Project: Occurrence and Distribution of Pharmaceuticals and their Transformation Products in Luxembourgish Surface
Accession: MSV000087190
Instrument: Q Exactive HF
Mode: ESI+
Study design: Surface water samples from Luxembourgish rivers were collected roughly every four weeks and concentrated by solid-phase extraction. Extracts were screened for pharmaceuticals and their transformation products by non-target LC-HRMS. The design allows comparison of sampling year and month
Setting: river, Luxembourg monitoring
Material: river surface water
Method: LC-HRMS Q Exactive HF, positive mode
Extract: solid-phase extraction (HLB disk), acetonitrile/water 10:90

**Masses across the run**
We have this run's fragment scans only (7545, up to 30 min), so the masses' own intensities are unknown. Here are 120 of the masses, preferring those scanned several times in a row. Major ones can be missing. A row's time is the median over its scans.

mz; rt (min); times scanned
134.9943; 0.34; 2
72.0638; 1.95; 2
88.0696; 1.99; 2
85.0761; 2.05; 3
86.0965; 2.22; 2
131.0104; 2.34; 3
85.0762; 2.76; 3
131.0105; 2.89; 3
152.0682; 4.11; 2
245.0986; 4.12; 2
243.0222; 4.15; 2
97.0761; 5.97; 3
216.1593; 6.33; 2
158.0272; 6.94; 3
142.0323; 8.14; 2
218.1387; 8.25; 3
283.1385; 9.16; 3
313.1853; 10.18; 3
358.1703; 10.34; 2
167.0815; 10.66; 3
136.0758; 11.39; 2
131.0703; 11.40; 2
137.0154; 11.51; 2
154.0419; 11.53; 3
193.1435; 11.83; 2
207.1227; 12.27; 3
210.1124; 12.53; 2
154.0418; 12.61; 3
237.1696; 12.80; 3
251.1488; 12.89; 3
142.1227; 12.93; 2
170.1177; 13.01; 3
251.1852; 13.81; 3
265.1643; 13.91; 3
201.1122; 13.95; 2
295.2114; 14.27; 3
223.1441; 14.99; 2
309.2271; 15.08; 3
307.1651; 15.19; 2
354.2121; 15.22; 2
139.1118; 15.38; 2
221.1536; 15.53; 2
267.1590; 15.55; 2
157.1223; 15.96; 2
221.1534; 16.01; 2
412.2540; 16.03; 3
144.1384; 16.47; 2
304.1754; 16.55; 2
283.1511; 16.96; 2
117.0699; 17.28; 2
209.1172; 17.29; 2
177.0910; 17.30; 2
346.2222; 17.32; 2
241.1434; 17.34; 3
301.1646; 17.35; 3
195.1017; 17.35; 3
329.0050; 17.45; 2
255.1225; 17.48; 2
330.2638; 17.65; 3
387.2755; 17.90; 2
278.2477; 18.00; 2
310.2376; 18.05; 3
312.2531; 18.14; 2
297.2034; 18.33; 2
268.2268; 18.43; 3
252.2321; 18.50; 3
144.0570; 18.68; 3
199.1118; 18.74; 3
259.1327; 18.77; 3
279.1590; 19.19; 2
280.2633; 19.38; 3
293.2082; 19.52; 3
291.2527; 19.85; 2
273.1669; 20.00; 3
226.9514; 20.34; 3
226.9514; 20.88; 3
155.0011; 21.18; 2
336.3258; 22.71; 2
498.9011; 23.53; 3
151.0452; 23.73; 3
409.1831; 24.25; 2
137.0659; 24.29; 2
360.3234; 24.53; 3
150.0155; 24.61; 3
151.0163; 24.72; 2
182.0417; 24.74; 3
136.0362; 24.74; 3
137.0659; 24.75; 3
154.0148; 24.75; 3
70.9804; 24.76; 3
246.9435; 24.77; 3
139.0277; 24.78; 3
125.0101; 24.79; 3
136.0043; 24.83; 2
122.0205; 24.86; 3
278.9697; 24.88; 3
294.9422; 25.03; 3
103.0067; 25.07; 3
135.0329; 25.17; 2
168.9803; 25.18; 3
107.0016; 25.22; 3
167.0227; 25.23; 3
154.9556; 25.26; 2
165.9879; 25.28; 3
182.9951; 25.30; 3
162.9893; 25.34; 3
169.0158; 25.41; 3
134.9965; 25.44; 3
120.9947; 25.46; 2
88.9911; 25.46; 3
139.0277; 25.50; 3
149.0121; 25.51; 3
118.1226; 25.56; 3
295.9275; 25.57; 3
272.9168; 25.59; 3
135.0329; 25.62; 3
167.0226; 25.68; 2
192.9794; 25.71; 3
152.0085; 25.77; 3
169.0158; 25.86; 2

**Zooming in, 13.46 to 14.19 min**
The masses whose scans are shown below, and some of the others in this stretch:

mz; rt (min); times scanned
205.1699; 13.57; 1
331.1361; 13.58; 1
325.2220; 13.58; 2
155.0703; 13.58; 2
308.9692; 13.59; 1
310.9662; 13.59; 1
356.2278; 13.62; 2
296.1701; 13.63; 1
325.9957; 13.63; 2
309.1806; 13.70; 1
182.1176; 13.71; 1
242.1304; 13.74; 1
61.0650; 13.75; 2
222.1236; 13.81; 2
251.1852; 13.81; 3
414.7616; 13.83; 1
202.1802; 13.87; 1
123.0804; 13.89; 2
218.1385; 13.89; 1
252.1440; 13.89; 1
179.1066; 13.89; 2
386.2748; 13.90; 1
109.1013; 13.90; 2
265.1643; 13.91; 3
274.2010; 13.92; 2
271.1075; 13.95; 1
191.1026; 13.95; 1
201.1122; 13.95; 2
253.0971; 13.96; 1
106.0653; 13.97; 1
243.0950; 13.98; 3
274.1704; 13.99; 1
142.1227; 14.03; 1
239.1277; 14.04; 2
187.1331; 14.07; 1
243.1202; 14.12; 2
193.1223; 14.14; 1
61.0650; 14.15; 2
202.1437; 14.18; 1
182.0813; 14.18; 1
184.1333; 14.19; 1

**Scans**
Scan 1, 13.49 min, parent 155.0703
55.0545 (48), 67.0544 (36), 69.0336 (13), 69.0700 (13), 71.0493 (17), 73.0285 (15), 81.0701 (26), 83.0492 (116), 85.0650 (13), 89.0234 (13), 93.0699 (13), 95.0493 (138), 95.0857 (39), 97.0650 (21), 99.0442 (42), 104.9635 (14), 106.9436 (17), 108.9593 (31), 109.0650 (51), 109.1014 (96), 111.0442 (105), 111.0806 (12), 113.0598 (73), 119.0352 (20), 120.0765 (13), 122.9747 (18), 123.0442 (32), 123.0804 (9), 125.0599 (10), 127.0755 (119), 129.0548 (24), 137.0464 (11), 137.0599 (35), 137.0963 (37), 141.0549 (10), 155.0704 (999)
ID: The ion is C8H11O3+. May be an in-source fragment.
Peaks:
  m/z 55.0545 C4H7+
  m/z 67.0544 C5H7+
  m/z 69.0336 C4H5O+
  m/z 69.0700 C5H9+
  m/z 71.0493 C4H7O+
  m/z 73.0285 C3H5O2+
  m/z 81.0701 C6H9+
  m/z 83.0492 C5H7O+
  m/z 85.0650 C5H9O+
  m/z 89.0234 C3H5O3+
  m/z 93.0699 C7H9+
  m/z 95.0493 C6H7O+
  m/z 97.0650 C6H9O+
  m/z 99.0442 C5H7O2+
  m/z 109.0650 C7H9O+
  m/z 111.0442 C6H7O2+
  m/z 111.0806 C7H11O+
  m/z 113.0598 C6H9O2+
  m/z 123.0442 C7H7O2+
  m/z 125.0599 C7H9O2+
  m/z 127.0755 C7H11O2+
  m/z 129.0548 C6H9O3+
  m/z 137.0599 C8H9O2+
  m/z 141.0549 C7H9O3+
  m/z 155.0704 C8H11O3+ (precursor)

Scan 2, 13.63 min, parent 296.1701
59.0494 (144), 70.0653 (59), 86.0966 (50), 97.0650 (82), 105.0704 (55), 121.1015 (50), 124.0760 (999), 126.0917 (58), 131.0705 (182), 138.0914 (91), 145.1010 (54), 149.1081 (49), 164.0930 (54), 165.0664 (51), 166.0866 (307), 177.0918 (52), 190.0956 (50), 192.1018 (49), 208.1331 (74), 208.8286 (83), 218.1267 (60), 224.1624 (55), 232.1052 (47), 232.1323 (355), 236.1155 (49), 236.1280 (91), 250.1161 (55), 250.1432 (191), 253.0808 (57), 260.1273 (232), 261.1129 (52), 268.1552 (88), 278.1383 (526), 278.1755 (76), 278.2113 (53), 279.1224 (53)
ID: Low-mass fragments fit 126.0917 C7H12NO+, 121.1015 C9H13+, 105.0704 C8H9+, 70.0653 C4H8N+, 59.0494 C3H7O+. Formula: undetermined. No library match.

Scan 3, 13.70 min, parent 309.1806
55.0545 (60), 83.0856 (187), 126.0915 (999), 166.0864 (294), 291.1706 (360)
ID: Level 4: C16H24N2O4 | [M+H]+.
Peaks:
  m/z 55.0545 C4H7+
  m/z 83.0856 C6H11+
  m/z 126.0915 C7H12NO+
  m/z 166.0864 C9H12NO2+
  m/z 291.1706 C16H23N2O3+

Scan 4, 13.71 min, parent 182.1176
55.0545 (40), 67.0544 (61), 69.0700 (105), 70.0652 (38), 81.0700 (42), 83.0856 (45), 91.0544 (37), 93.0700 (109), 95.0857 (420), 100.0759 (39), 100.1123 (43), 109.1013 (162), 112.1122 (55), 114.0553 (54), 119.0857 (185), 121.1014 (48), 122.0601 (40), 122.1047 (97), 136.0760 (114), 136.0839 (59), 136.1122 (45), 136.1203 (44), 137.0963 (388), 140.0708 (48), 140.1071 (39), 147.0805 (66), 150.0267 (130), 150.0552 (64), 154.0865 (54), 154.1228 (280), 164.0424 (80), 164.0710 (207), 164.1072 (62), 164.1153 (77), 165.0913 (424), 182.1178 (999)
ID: C10H16NO2+; most likely C10H15NO2 as [M+H]+. No structure assigned.
Peaks:
  m/z 55.0545 C4H7+
  m/z 67.0544 C5H7+
  m/z 69.0700 C5H9+
  m/z 70.0652 C4H8N+
  m/z 81.0700 C6H9+
  m/z 83.0856 C6H11+
  m/z 91.0544 C7H7+
  m/z 93.0700 C7H9+
  m/z 95.0857 C7H11+
  m/z 100.0759 C5H10NO+
  m/z 100.1123 C6H14N+
  m/z 109.1013 C8H13+
  m/z 112.1122 C7H14N+
  m/z 114.0553 C5H8NO2+
  m/z 119.0857 C9H11+
  m/z 121.1014 C9H13+
  m/z 122.0601 C7H8NO+
  m/z 136.0760 C8H10NO+
  m/z 136.1122 C9H14N+
  m/z 137.0963 C9H13O+
  m/z 140.0708 C7H10NO2+
  m/z 140.1071 C8H14NO+
  m/z 147.0805 C10H11O+
  m/z 154.0865 C8H12NO2+
  m/z 154.1228 C9H16NO+
  m/z 164.1072 C10H14NO+
  m/z 165.0913 C10H13O2+
  m/z 182.1178 C10H16NO2+ (precursor)

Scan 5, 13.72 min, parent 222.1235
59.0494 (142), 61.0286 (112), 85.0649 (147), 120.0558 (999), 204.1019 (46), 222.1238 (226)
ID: C11H16N3O2+; most likely C11H15N3O2 as [M+H]+. No structure assigned.
Peaks:
  m/z 59.0494 C3H7O+
  m/z 61.0286 C2H5O2+
  m/z 85.0649 C5H9O+
  m/z 120.0558 C6H6N3+
  m/z 222.1238 C11H16N3O2+ (precursor)

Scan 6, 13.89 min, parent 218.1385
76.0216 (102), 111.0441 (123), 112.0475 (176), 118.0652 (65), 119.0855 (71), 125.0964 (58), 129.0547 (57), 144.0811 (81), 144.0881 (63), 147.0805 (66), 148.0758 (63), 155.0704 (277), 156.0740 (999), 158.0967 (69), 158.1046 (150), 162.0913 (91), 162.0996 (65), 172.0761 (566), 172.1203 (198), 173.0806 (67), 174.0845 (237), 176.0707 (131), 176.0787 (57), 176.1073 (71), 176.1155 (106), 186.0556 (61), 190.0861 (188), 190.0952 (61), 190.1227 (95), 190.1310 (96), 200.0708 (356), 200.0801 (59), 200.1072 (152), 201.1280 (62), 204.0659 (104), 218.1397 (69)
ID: Best ion formula, uncertain: C10H20NO4+. This ion alone may not settle the call.

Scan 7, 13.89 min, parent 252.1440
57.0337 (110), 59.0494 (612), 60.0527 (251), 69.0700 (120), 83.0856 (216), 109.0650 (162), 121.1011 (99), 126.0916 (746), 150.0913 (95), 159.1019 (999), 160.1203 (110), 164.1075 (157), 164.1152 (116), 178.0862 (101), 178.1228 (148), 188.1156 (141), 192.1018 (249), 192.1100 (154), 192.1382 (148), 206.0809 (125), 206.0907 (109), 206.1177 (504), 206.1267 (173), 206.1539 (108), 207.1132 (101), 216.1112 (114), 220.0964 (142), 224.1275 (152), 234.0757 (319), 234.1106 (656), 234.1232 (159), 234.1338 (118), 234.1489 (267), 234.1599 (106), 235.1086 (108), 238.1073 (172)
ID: Precursor loses H2O to 234.1338. Ranked ion formulas (unconfirmed): C10H22NO6+ 0.71. Assuming C10H22NO6+: assigned ions: 234.1338 C10H20NO5+, 159.1019 C8H15O3+, 150.0913 C9H12NO+, 126.0916 C7H12NO+, 121.1011 C9H13+, 109.0650 C7H9O+, 83.0856 C6H11+, 69.0700 C5H9+, 59.0494 C3H7O+, 57.0337 C3H5O+. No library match.

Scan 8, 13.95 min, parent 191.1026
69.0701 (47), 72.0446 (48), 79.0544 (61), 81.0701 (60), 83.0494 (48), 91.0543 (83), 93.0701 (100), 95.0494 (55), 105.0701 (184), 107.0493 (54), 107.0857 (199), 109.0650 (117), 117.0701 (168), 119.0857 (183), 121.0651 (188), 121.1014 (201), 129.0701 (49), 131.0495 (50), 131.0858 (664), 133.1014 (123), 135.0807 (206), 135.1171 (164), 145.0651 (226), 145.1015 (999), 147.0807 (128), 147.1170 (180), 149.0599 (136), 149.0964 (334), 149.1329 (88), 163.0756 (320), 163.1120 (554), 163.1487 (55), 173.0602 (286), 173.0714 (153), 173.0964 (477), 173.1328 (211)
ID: Best ion formula, uncertain: C7H15N2O4+. This ion alone may not settle the call.

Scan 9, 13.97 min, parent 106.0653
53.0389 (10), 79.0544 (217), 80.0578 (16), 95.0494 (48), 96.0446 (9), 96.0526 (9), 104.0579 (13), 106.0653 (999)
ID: The ion is C7H8N+.
Peaks:
  m/z 53.0389 C4H5+
  m/z 79.0544 C6H7+

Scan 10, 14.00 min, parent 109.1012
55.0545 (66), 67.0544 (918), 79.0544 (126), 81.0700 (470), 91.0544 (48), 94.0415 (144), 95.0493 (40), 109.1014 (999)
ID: The ion is C8H13+.
Peaks:
  m/z 55.0545 C4H7+
  m/z 67.0544 C5H7+
  m/z 79.0544 C6H7+
  m/z 81.0700 C6H9+
  m/z 109.1014 C8H13+ (precursor)

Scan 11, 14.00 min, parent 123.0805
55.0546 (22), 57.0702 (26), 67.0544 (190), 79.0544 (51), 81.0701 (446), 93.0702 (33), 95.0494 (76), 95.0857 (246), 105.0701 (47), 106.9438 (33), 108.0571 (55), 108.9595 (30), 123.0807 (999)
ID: The ion is C8H11O+. Class: Phenols.
Peaks:
  m/z 55.0546 C4H7+
  m/z 57.0702 C4H9+
  m/z 67.0544 C5H7+
  m/z 79.0544 C6H7+
  m/z 81.0701 C6H9+
  m/z 93.0702 C7H9+
  m/z 95.0494 C6H7O+
  m/z 95.0857 C7H11+
  m/z 105.0701 C8H9+
  m/z 108.0571 C7H8O+•
  m/z 123.0807 C8H11O+ (precursor)

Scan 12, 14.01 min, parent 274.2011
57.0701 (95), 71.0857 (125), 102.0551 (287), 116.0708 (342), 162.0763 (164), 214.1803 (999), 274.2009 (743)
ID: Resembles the [M+H]+ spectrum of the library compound (CCCCCCCCNC(CC(=O)O)C(=O)O, m/z 246.1700); the precursor differs by +C2H4. (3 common, 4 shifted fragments) That gives C14H27NO4 ([M+H]+). The link is tentative.
Peaks:
  m/z 57.0701 C4H9+
  m/z 71.0857 C5H11+
  m/z 102.0551 C4H8NO2+
  m/z 116.0708 C5H10NO2+
  m/z 162.0763 C6H12NO4+
  m/z 214.1803 C12H24NO2+
  m/z 274.2009 C14H28NO4+ (precursor)

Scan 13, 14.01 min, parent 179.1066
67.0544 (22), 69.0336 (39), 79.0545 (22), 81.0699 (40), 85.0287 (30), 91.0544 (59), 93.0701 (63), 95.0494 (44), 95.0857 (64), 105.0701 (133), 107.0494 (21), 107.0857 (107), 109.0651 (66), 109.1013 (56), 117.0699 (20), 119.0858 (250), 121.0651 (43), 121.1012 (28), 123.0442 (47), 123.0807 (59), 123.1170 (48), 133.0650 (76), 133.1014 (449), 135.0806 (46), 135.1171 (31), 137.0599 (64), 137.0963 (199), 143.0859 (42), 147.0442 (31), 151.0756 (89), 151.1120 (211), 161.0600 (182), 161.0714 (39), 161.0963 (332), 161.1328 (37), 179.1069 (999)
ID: The ion is C11H15O2+.
Peaks:
  m/z 67.0544 C5H7+
  m/z 69.0336 C4H5O+
  m/z 79.0545 C6H7+
  m/z 81.0699 C6H9+
  m/z 85.0287 C4H5O2+
  m/z 91.0544 C7H7+
  m/z 93.0701 C7H9+
  m/z 95.0494 C6H7O+
  m/z 95.0857 C7H11+
  m/z 105.0701 C8H9+
  m/z 107.0494 C7H7O+
  m/z 107.0857 C8H11+
  m/z 109.0651 C7H9O+
  m/z 109.1013 C8H13+
  m/z 117.0699 C9H9+
  m/z 119.0858 C9H11+
  m/z 121.0651 C8H9O+
  m/z 121.1012 C9H13+
  m/z 123.0442 C7H7O2+
  m/z 123.0807 C8H11O+
  m/z 123.1170 C9H15+
  m/z 133.0650 C9H9O+
  m/z 133.1014 C10H13+
  m/z 135.0806 C9H11O+
  m/z 135.1171 C10H15+
  m/z 137.0599 C8H9O2+
  m/z 137.0963 C9H13O+
  m/z 143.0859 C11H11+
  m/z 151.0756 C9H11O2+
  m/z 151.1120 C10H15O+
  m/z 161.0963 C11H13O+
  m/z 179.1069 C11H15O2+ (precursor)

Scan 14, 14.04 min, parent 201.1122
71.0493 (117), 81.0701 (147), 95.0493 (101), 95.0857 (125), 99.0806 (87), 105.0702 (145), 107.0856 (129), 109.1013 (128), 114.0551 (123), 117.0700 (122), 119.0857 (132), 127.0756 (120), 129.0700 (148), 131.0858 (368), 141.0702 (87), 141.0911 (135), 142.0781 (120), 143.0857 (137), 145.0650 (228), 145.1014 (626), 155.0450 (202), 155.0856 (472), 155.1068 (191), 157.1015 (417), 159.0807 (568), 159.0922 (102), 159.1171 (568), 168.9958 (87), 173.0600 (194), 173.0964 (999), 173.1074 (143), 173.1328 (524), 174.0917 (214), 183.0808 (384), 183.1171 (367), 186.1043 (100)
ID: C10H17O4+; most likely C10H16O4 as [M+H]+. No structure assigned.

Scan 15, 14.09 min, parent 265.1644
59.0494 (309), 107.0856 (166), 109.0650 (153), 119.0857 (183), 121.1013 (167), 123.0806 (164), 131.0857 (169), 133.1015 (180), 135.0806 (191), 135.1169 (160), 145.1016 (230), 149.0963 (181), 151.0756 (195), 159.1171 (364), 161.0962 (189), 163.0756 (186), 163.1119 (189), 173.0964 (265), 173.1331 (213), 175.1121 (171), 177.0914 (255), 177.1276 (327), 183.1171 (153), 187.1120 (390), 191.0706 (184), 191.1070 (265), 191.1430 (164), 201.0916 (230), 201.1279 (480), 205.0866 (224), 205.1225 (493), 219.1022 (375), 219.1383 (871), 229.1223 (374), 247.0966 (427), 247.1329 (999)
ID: Low-mass fragments fit 173.1331 C13H17+, 145.1016 C11H13+, 59.0494 C3H7O+. Formula: undetermined. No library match.

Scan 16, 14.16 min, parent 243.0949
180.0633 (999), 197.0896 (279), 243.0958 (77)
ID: Best ion formula, uncertain: C8H14F3N2O3+. Class: Carboxylic acids and derivatives. This scan alone may not settle the call.
Peaks:
  m/z 180.0633 C7H9F3NO+
  m/z 197.0896 C7H12F3N2O+
  m/z 243.0958 C8H14F3N2O3+ (precursor)
Possible structures for C8H13F3N2O3 [M+H]+ (probability):
  N(6)-trifluoroacetyl-lysine, NC(CCCCNC(=O)C(F)(F)F)C(=O)O: 28%
  something else: 72%

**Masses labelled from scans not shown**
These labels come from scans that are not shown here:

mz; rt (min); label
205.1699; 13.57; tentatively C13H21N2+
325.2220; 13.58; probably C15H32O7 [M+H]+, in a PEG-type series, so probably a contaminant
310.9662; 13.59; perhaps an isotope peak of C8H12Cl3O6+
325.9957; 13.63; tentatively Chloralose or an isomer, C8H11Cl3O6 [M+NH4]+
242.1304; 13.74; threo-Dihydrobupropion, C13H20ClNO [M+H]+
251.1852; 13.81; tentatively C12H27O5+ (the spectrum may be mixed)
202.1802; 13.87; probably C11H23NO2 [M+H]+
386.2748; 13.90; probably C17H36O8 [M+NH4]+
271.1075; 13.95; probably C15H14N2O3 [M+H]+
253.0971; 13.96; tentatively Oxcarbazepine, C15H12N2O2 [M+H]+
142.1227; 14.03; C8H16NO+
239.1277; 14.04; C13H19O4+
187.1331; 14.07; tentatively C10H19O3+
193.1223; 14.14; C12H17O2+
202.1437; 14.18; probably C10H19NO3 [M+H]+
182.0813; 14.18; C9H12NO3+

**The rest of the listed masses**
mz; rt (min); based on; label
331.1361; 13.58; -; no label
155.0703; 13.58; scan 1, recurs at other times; C8H11O3+ (perhaps background, or a peak's tail)
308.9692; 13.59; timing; probably [M+H]+ of the molecule that gives 325.9957 (tentatively Chloralose or an isomer)
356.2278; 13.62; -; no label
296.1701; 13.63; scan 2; no label
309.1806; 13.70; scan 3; probably C16H24N2O4 [M+H]+
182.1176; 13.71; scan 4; probably C10H15NO2 [M+H]+
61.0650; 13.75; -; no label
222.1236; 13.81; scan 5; probably C11H15N3O2 [M+H]+
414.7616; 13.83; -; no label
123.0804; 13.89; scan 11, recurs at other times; C8H11O+ (perhaps background, or a peak's tail)
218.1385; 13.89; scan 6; tentatively C10H20NO4+
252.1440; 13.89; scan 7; no label
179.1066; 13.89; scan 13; C11H15O2+
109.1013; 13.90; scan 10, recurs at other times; C8H13+ (perhaps background, or a peak's tail)
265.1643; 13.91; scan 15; no label
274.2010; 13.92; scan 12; probably C14H27NO4 [M+H]+
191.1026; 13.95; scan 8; tentatively C7H15N2O4+
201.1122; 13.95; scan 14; probably C10H16O4 [M+H]+
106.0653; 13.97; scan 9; C7H8N+
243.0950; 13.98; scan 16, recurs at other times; tentatively C8H14F3N2O3+ (perhaps background, or a peak's tail)
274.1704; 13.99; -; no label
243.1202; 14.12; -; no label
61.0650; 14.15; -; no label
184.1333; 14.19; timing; probably [M+H-H2O]+ of the molecule that gives 202.1437 (C10H19NO3)

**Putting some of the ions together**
- At 13.63 min, 2 masses probably come from one molecule, tentatively Chloralose or an isomer (C8H11Cl3O6): 325.9957 [M+NH4]+ and 308.9692 [M+H]+.
- At 14.18 min, 2 masses probably come from one molecule, C10H19NO3: 202.1437 [M+H]+ and 184.1333 [M+H-H2O]+.